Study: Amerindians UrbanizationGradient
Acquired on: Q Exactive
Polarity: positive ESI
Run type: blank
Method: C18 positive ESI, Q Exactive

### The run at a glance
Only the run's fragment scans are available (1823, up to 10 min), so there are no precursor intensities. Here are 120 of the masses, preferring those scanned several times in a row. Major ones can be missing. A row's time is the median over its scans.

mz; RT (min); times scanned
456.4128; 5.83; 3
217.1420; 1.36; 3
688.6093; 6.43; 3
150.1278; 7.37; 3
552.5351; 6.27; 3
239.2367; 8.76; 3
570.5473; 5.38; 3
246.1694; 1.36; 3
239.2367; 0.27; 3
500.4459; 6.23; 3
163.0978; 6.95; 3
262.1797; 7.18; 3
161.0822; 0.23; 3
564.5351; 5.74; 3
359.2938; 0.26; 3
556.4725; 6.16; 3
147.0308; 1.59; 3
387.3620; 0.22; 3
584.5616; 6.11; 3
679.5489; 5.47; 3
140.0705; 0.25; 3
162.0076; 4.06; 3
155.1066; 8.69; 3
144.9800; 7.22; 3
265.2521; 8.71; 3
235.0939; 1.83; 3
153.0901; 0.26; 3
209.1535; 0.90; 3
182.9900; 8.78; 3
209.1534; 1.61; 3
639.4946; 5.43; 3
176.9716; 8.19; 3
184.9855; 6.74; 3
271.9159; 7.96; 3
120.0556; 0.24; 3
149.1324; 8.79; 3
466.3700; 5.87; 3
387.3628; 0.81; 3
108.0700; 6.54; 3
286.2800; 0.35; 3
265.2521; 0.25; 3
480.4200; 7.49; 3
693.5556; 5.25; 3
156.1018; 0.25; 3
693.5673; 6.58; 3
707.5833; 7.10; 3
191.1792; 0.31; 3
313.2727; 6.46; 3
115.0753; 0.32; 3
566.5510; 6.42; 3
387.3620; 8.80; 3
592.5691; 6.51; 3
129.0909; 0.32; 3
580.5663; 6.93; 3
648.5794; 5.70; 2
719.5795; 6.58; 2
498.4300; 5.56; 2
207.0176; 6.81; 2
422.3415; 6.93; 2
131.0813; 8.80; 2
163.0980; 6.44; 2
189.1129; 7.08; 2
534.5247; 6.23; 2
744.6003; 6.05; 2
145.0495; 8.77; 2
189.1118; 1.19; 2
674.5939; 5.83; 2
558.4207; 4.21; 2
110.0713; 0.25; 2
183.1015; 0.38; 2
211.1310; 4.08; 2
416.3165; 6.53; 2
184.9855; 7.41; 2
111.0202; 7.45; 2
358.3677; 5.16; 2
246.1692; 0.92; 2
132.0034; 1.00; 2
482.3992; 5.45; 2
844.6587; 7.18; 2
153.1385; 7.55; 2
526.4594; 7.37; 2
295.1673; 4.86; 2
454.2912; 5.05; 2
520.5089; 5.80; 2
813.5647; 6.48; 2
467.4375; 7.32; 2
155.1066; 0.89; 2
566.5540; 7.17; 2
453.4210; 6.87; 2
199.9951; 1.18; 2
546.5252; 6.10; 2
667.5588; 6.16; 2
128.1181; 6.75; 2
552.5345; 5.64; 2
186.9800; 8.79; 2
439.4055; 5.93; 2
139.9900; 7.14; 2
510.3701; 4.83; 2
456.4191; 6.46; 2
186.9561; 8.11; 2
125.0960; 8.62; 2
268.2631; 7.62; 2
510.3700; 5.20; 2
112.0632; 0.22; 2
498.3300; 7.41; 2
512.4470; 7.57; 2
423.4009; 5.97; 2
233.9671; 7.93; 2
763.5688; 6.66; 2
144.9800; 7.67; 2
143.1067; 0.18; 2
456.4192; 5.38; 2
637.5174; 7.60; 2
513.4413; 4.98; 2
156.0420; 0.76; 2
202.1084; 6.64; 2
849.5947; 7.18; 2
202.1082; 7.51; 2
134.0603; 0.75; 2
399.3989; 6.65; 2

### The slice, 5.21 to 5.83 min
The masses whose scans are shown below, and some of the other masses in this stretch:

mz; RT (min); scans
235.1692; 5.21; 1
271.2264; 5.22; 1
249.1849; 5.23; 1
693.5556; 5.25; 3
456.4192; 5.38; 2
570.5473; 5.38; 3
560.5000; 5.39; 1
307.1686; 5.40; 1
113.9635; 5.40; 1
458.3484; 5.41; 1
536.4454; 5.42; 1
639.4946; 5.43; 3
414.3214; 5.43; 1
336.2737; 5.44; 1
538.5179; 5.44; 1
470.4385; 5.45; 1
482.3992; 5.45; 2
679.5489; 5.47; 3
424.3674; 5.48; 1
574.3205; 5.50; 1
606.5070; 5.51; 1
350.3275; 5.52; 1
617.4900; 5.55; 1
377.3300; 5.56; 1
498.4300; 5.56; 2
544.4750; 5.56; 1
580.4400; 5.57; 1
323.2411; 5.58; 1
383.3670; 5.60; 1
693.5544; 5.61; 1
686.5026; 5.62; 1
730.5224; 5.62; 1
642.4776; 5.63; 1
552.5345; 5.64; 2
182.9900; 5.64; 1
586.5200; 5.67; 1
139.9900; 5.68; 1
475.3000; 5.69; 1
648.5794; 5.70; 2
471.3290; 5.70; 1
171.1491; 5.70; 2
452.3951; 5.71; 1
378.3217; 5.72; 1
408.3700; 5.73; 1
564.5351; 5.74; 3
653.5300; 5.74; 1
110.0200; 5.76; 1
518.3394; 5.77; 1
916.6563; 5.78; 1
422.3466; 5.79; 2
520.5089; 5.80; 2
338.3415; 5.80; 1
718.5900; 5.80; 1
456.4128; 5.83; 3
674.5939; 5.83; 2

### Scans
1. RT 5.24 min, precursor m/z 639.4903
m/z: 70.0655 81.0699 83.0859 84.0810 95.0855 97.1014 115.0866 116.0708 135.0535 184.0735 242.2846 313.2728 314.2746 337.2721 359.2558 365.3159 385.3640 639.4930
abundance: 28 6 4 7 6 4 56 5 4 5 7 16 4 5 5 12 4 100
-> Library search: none. Tentative formulas, best first: C34H68N2NaO7+, score 0.09. Fragments with one fitting formula: 116.0708 C5H10NO2+, 115.0866 C5H11N2O+, 97.1014 C7H13+, 95.0855 C7H11+, 84.0810 C5H10N+, 83.0859 C6H11+, 81.0699 C6H9+, 70.0655 C4H8N+.

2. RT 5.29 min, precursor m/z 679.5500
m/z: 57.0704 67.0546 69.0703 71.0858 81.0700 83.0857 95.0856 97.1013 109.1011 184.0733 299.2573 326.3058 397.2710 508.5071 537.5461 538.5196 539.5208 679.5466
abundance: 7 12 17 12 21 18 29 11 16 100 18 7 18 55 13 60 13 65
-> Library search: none. Formula: undetermined. Fragments with one fitting formula: 109.1011 C8H13+, 97.1013 C7H13+, 95.0856 C7H11+, 83.0857 C6H11+, 81.0700 C6H9+, 71.0858 C5H11+, 69.0703 C5H9+, 67.0546 C5H7+, 57.0704 C4H9+.

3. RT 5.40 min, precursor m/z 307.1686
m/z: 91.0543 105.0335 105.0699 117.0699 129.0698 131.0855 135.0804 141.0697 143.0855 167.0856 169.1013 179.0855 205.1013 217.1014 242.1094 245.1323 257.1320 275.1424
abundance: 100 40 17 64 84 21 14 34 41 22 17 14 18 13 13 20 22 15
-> Likely formula C21H22O2 ([M+H]+, ion C21H23O2+).
Fragment ions:
  91.0543 = C7H7+
  105.0335 = C7H5O+
  105.0699 = C8H9+
  117.0699 = C9H9+ (loss of C12H14O2)
  129.0698 = C10H9+ (loss of C11H14O2)
  131.0855 = C10H11+ (loss of C11H12O2)
  135.0804 = C9H11O+ (loss of C12H12O)
  141.0697 = C11H9+ (loss of C10H14O2)
  143.0855 = C11H11+ (loss of C10H12O2)
  167.0856 = C13H11+ (loss of C8H12O2)
  169.1013 = C13H13+ (loss of C8H10O2)
  179.0855 = C14H11+ (loss of C7H12O2)
  205.1013 = C16H13+ (loss of C5H10O2)
  217.1014 = C17H13+ (loss of C4H10O2)
  242.1094 = C19H14+•
  245.1323 = C19H17+ (loss of C2H6O2)
  257.1320 = C20H17+
  275.1424 = C20H19O+ (loss of CH4O)

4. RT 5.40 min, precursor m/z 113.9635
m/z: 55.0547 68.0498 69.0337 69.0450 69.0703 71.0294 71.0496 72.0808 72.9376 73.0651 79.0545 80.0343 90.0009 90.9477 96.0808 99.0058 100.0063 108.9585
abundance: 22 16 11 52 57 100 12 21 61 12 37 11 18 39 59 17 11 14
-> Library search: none. Formula: undetermined.

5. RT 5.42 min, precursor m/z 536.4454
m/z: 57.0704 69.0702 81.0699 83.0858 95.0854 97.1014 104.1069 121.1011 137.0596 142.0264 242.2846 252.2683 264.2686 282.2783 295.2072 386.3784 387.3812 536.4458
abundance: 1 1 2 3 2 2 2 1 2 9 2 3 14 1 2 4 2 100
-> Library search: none. Formula: undetermined. Fragments with one fitting formula: 121.1011 C9H13+, 104.1069 C5H14NO+, 97.1014 C7H13+, 95.0854 C7H11+, 83.0858 C6H11+, 81.0699 C6H9+, 69.0702 C5H9+, 57.0704 C4H9+.

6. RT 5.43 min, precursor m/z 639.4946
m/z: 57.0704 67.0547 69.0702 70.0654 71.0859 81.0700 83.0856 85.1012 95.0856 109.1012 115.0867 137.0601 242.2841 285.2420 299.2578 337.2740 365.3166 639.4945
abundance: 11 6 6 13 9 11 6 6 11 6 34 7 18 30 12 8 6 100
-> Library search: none. Tentative formulas, best first: C36H67N2O7+, score 0.27. Fragments with one fitting formula: 115.0867 C5H11N2O+, 109.1012 C8H13+, 95.0856 C7H11+, 85.1012 C6H13+, 83.0856 C6H11+, 81.0700 C6H9+, 71.0859 C5H11+, 70.0654 C4H8N+, 69.0702 C5H9+, 67.0547 C5H7+, 57.0704 C4H9+.

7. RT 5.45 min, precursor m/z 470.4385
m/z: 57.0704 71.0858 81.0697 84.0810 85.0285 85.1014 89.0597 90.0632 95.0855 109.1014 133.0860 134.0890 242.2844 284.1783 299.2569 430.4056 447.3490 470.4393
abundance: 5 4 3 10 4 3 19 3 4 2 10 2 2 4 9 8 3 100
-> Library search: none. Formula: undetermined. Fragments with one fitting formula: 109.1014 C8H13+, 95.0855 C7H11+, 89.0597 C4H9O2+, 85.1014 C6H13+, 85.0285 C4H5O2+, 84.0810 C5H10N+, 81.0697 C6H9+, 71.0858 C5H11+, 57.0704 C4H9+.

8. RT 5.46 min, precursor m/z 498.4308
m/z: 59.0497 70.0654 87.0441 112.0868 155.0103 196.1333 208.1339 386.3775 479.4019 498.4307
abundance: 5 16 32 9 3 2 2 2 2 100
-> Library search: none. Tentative formulas, best first: C33H56NO2+, score 0.67. Assuming C33H56NO2+: fragments: 386.3775 C27H48N+, 208.1339 C12H18NO2+, 196.1333 C11H18NO2+, 87.0441 C4H7O2+, 70.0654 C4H8N+, 59.0497 C3H7O+.

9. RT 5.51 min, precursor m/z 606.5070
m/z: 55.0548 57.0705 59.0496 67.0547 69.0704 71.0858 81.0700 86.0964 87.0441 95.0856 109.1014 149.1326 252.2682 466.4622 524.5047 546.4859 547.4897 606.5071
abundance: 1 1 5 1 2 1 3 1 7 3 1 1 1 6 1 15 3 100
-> Best ion formula, uncertain: C35H69NNaO5+.
Fragment ions:
  55.0548 = C4H7+
  57.0705 = C4H9+
  59.0496 = C3H7O+
  67.0547 = C5H7+
  69.0704 = C5H9+
  71.0858 = C5H11+
  81.0700 = C6H9+
  86.0964 = C5H12N+
  87.0441 = C4H7O2+
  95.0856 = C7H11+
  109.1014 = C8H13+
  149.1326 = C11H17+
  252.2682 = C17H34N+
  466.4622 = C30H60NO2+ (loss of C5H9NaO3)
  524.5047 = C33H66NO3+ (loss of C2H3NaO2)
  546.4859 = C33H65NNaO3+ (loss of C2H4O2)
  606.5071 = C35H69NNaO5+ precursor

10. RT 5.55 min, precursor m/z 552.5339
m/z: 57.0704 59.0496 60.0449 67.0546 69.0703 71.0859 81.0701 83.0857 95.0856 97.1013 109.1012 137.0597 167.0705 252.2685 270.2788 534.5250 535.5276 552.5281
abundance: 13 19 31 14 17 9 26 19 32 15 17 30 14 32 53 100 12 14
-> Best ion formula, uncertain: C35H70NO3+.
Fragment ions:
  57.0704 = C4H9+
  59.0496 = C3H7O+
  60.0449 = C2H6NO+
  67.0546 = C5H7+
  69.0703 = C5H9+
  71.0859 = C5H11+
  81.0701 = C6H9+
  83.0857 = C6H11+
  95.0856 = C7H11+
  97.1013 = C7H13+
  109.1012 = C8H13+
  137.0597 = C8H9O2+
  252.2685 = C17H34N+
  270.2788 = C17H36NO+
  534.5250 = C35H68NO2+ (loss of H2O)

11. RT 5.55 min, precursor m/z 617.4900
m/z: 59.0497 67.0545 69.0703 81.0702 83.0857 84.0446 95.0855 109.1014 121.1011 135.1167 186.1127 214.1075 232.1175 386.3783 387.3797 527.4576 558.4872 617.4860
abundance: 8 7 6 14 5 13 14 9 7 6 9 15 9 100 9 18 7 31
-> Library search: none. Tentative formulas, best first: C37H65N2O5+, score 0.16. Fragments with one fitting formula: 135.1167 C10H15+, 121.1011 C9H13+, 109.1014 C8H13+, 95.0855 C7H11+, 84.0446 C4H6NO+, 83.0857 C6H11+, 81.0702 C6H9+, 69.0703 C5H9+, 67.0545 C5H7+, 59.0497 C3H7O+.

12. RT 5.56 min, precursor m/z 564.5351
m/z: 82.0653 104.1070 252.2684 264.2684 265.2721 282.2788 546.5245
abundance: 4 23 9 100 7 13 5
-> [M+H]+ of Cer 18:1;O2/18:1, C36H69NO3 (rule-based lipid annotation).
Fragment ions:
  82.0653 = C5H8N+
  252.2684 = C17H34N+
  264.2684 = C18H34N+
  282.2788 = C18H36NO+
  546.5245 = C36H68NO2+ (loss of H2O)

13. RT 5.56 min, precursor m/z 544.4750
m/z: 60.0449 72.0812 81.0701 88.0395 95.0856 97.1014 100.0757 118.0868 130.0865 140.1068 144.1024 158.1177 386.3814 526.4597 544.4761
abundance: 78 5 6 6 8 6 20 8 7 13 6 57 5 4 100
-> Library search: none. Tentative formulas, best first: C35H62NO3+, score 0.38. Fragments with one fitting formula: 144.1024 C7H14NO2+, 118.0868 C5H12NO2+, 97.1014 C7H13+, 95.0856 C7H11+, 88.0395 C3H6NO2+, 81.0701 C6H9+, 72.0812 C4H10N+, 60.0449 C2H6NO+.

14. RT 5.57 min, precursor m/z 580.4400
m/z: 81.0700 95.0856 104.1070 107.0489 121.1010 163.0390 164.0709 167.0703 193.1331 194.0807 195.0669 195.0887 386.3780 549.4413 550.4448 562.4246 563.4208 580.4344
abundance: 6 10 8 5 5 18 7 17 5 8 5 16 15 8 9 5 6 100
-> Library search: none. Formula: undetermined. Fragments with one fitting formula: 121.1010 C9H13+, 104.1070 C5H14NO+, 95.0856 C7H11+, 81.0700 C6H9+.

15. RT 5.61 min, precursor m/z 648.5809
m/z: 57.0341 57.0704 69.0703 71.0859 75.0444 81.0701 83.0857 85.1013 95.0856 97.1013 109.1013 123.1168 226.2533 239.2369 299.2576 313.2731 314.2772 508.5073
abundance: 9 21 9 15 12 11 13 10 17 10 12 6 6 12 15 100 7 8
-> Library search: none. Formula: undetermined. Fragments with one fitting formula: 123.1168 C9H15+, 109.1013 C8H13+, 97.1013 C7H13+, 95.0856 C7H11+, 85.1013 C6H13+, 83.0857 C6H11+, 81.0701 C6H9+, 75.0444 C3H7O2+, 71.0859 C5H11+, 69.0703 C5H9+, 57.0704 C4H9+, 57.0341 C3H5O+.

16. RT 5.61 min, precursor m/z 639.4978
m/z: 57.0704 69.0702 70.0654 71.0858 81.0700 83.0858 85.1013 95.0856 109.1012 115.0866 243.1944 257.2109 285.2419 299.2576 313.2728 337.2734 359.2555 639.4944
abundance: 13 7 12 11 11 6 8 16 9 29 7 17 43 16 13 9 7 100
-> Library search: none. Formula: undetermined. Fragments with one fitting formula: 115.0866 C5H11N2O+, 109.1012 C8H13+, 95.0856 C7H11+, 85.1013 C6H13+, 83.0858 C6H11+, 81.0700 C6H9+, 71.0858 C5H11+, 70.0654 C4H8N+, 69.0702 C5H9+, 57.0704 C4H9+.

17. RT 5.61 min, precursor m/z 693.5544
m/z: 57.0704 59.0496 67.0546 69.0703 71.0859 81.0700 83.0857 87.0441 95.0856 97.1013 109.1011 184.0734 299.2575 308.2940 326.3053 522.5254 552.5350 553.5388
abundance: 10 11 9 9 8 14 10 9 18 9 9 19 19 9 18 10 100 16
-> Composition C37H78N2O7P+; not identified further. Likely class: Organic phosphoric acids and derivatives.
Fragment ions:
  57.0704 = C4H9+
  59.0496 = C3H7O+
  67.0546 = C5H7+
  69.0703 = C5H9+
  71.0859 = C5H11+
  81.0700 = C6H9+
  83.0857 = C6H11+
  87.0441 = C4H7O2+
  95.0856 = C7H11+
  97.1013 = C7H13+
  109.1011 = C8H13+
  184.0734 = C5H15NO4P+
  299.2575 = C18H35O3+
  308.2940 = C20H38NO+
  326.3053 = C20H40NO2+
  522.5254 = C34H68NO2+ (loss of C3H10NO5P)
  552.5350 = C35H70NO3+ (loss of C2H8NO4P)

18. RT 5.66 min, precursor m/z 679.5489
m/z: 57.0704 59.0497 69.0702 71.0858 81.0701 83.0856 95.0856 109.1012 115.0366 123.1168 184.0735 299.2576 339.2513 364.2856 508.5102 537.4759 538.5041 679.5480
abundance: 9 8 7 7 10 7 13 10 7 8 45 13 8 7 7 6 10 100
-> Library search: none. Formula: undetermined. Fragments with one fitting formula: 123.1168 C9H15+, 109.1012 C8H13+, 95.0856 C7H11+, 83.0856 C6H11+, 81.0701 C6H9+, 71.0858 C5H11+, 69.0702 C5H9+, 59.0497 C3H7O+, 57.0704 C4H9+.

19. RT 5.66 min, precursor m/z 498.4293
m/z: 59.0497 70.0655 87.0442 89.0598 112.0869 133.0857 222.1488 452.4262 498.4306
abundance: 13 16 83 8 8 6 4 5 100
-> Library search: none. Tentative formulas, best first: C33H56NO2+, score 0.87. Top candidate: [M+H]+ of C33H55NO2. Assuming C33H56NO2+: assigned product ions: 452.4262 C32H54N+, 222.1488 C13H20NO2+, 87.0442 C4H7O2+, 70.0655 C4H8N+, 59.0497 C3H7O+.

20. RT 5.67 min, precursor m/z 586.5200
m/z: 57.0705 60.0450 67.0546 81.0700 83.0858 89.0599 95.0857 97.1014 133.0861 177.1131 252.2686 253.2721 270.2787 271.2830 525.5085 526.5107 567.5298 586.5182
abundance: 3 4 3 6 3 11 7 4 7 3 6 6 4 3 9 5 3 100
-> Comes out with scan 12, and the two masses fit one molecule, C36H69NO3, as [M+H]+ there and [M+Na]+ here. From this scan alone: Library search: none. Formula: undetermined. Fragments with one fitting formula: 97.1014 C7H13+, 95.0857 C7H11+, 89.0599 C4H9O2+, 83.0858 C6H11+, 81.0700 C6H9+, 67.0546 C5H7+, 60.0450 C2H6NO+, 57.0705 C4H9+.

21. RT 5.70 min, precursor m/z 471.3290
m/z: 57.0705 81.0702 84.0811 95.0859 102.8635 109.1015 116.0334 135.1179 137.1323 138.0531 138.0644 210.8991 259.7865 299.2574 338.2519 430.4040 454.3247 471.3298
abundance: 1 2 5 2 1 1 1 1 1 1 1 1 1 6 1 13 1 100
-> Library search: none. Formula: undetermined. Fragments with one fitting formula: 137.1323 C10H17+, 135.1179 C10H15+, 116.0334 C4H6NO3+, 109.1015 C8H13+, 95.0859 C7H11+, 84.0811 C5H10N+, 81.0702 C6H9+, 57.0705 C4H9+.

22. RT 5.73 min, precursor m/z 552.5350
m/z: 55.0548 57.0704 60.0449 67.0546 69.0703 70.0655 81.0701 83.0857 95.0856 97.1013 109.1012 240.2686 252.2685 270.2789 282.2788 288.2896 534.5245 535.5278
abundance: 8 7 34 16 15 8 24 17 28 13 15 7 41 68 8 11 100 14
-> A weak lead: Cer 35:1;O2, C35H69NO3, [M+H]+.
Fragment ions:
  55.0548 = C4H7+
  57.0704 = C4H9+
  60.0449 = C2H6NO+
  67.0546 = C5H7+
  69.0703 = C5H9+
  70.0655 = C4H8N+
  81.0701 = C6H9+
  83.0857 = C6H11+
  95.0856 = C7H11+
  97.1013 = C7H13+
  109.1012 = C8H13+
  240.2686 = C16H34N+
  252.2685 = C17H34N+
  270.2789 = C17H36NO+
  282.2788 = C18H36NO+
  288.2896 = C17H38NO2+
  534.5245 = C35H68NO2+ (loss of H2O)

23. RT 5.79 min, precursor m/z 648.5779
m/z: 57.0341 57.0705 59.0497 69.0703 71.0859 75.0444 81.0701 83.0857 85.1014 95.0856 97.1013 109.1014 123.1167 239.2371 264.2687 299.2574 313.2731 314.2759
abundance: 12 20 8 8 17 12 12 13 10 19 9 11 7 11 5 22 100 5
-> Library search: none. Tentative formulas, best first: C37H78NO7+, score 0.45. Fragments with one fitting formula: 123.1167 C9H15+, 109.1014 C8H13+, 97.1013 C7H13+, 95.0856 C7H11+, 85.1014 C6H13+, 83.0857 C6H11+, 81.0701 C6H9+, 75.0444 C3H7O2+, 71.0859 C5H11+, 69.0703 C5H9+, 59.0497 C3H7O+, 57.0705 C4H9+, 57.0341 C3H5O+.

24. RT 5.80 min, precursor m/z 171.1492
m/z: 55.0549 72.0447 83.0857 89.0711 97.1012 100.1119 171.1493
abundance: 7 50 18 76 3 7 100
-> Likely formula C9H18N2O ([M+H]+, ion C9H19N2O+).
Ranked candidates for C9H18N2O [M+H]+:
  3-Cyclohexyl-1,1-dimethylurea, CN(C)C(=O)NC1CCCCC1, p=0.28
  other, p=0.72
Fragment ions:
  55.0549 = C4H7+ (loss of C5H12N2O)
  72.0447 = C3H6NO+ (loss of C6H13N)
  83.0857 = C6H11+ (loss of C3H8N2O)
  89.0711 = C3H9N2O+ (loss of C6H10)
  97.1012 = C7H13+ (loss of C2H6N2O)
  100.1119 = C6H14N+ (loss of C3H5NO)
  171.1493 = C9H19N2O+ precursor

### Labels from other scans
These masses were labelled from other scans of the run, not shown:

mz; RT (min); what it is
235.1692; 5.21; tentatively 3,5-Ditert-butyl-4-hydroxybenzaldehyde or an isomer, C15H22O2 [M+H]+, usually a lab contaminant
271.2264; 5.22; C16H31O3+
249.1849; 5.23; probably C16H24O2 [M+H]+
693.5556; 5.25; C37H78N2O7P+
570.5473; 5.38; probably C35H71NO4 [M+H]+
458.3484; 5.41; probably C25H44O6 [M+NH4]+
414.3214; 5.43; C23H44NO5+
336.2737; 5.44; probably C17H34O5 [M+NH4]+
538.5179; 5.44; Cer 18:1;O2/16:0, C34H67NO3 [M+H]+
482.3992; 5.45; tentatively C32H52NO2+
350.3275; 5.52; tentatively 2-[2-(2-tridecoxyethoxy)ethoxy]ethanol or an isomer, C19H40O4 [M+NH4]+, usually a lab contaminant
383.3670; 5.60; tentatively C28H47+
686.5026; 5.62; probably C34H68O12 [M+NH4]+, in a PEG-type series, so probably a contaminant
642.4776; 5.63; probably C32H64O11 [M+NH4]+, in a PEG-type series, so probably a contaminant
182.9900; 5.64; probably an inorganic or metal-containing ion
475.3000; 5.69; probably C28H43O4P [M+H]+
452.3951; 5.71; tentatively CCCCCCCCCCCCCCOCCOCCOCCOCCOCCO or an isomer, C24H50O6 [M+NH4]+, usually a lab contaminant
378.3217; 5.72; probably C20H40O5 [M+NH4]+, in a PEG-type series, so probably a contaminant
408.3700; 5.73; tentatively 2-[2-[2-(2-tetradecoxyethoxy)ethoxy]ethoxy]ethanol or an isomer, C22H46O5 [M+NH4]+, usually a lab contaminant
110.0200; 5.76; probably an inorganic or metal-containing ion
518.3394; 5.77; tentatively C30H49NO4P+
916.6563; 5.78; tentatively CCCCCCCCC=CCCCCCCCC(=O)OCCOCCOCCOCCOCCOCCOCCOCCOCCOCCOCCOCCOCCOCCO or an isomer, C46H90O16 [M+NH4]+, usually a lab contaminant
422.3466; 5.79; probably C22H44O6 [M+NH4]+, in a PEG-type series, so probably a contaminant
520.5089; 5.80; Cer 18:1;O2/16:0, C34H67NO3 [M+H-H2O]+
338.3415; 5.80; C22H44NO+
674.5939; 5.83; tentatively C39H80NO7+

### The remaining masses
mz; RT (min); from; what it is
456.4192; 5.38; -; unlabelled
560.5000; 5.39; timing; probably [M+Na]+ of the molecule that gives 538.5179 (Cer 18:1;O2/16:0)
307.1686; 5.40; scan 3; probably C21H22O2 [M+H]+
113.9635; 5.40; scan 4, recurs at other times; unlabelled (perhaps background, or a peak's tail)
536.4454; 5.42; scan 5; unlabelled
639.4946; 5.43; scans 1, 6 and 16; unlabelled
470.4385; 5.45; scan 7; unlabelled
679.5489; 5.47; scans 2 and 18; unlabelled
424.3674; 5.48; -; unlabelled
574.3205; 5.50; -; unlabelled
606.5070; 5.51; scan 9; tentatively C35H69NNaO5+
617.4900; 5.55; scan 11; unlabelled
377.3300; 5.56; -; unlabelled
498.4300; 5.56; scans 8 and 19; unlabelled
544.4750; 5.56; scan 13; unlabelled
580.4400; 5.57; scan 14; unlabelled
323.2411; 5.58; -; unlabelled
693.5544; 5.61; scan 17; C37H78N2O7P+
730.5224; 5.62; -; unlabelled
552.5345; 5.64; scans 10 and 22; tentatively Cer 35:1;O2, C35H69NO3 [M+H]+
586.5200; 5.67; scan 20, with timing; probably [M+Na]+ of the molecule that gives 564.5351 (Cer 18:1;O2/18:1)
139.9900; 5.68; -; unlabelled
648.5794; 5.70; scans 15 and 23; unlabelled
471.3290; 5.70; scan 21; unlabelled
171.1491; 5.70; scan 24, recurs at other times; probably C9H18N2O [M+H]+ (perhaps background, or a peak's tail)
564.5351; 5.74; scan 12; Cer 18:1;O2/18:1, C36H69NO3 [M+H]+
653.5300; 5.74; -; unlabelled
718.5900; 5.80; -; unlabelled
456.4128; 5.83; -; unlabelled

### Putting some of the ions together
- At 5.44 min, 2 masses probably come from one molecule, Cer 18:1;O2/16:0 (C34H67NO3): 538.5179 [M+H]+ and 560.5000 [M+Na]+.
- At 5.74 min, 2 masses probably come from one molecule, Cer 18:1;O2/18:1 (C36H69NO3): 564.5351 [M+H]+ and 586.5200 [M+Na]+.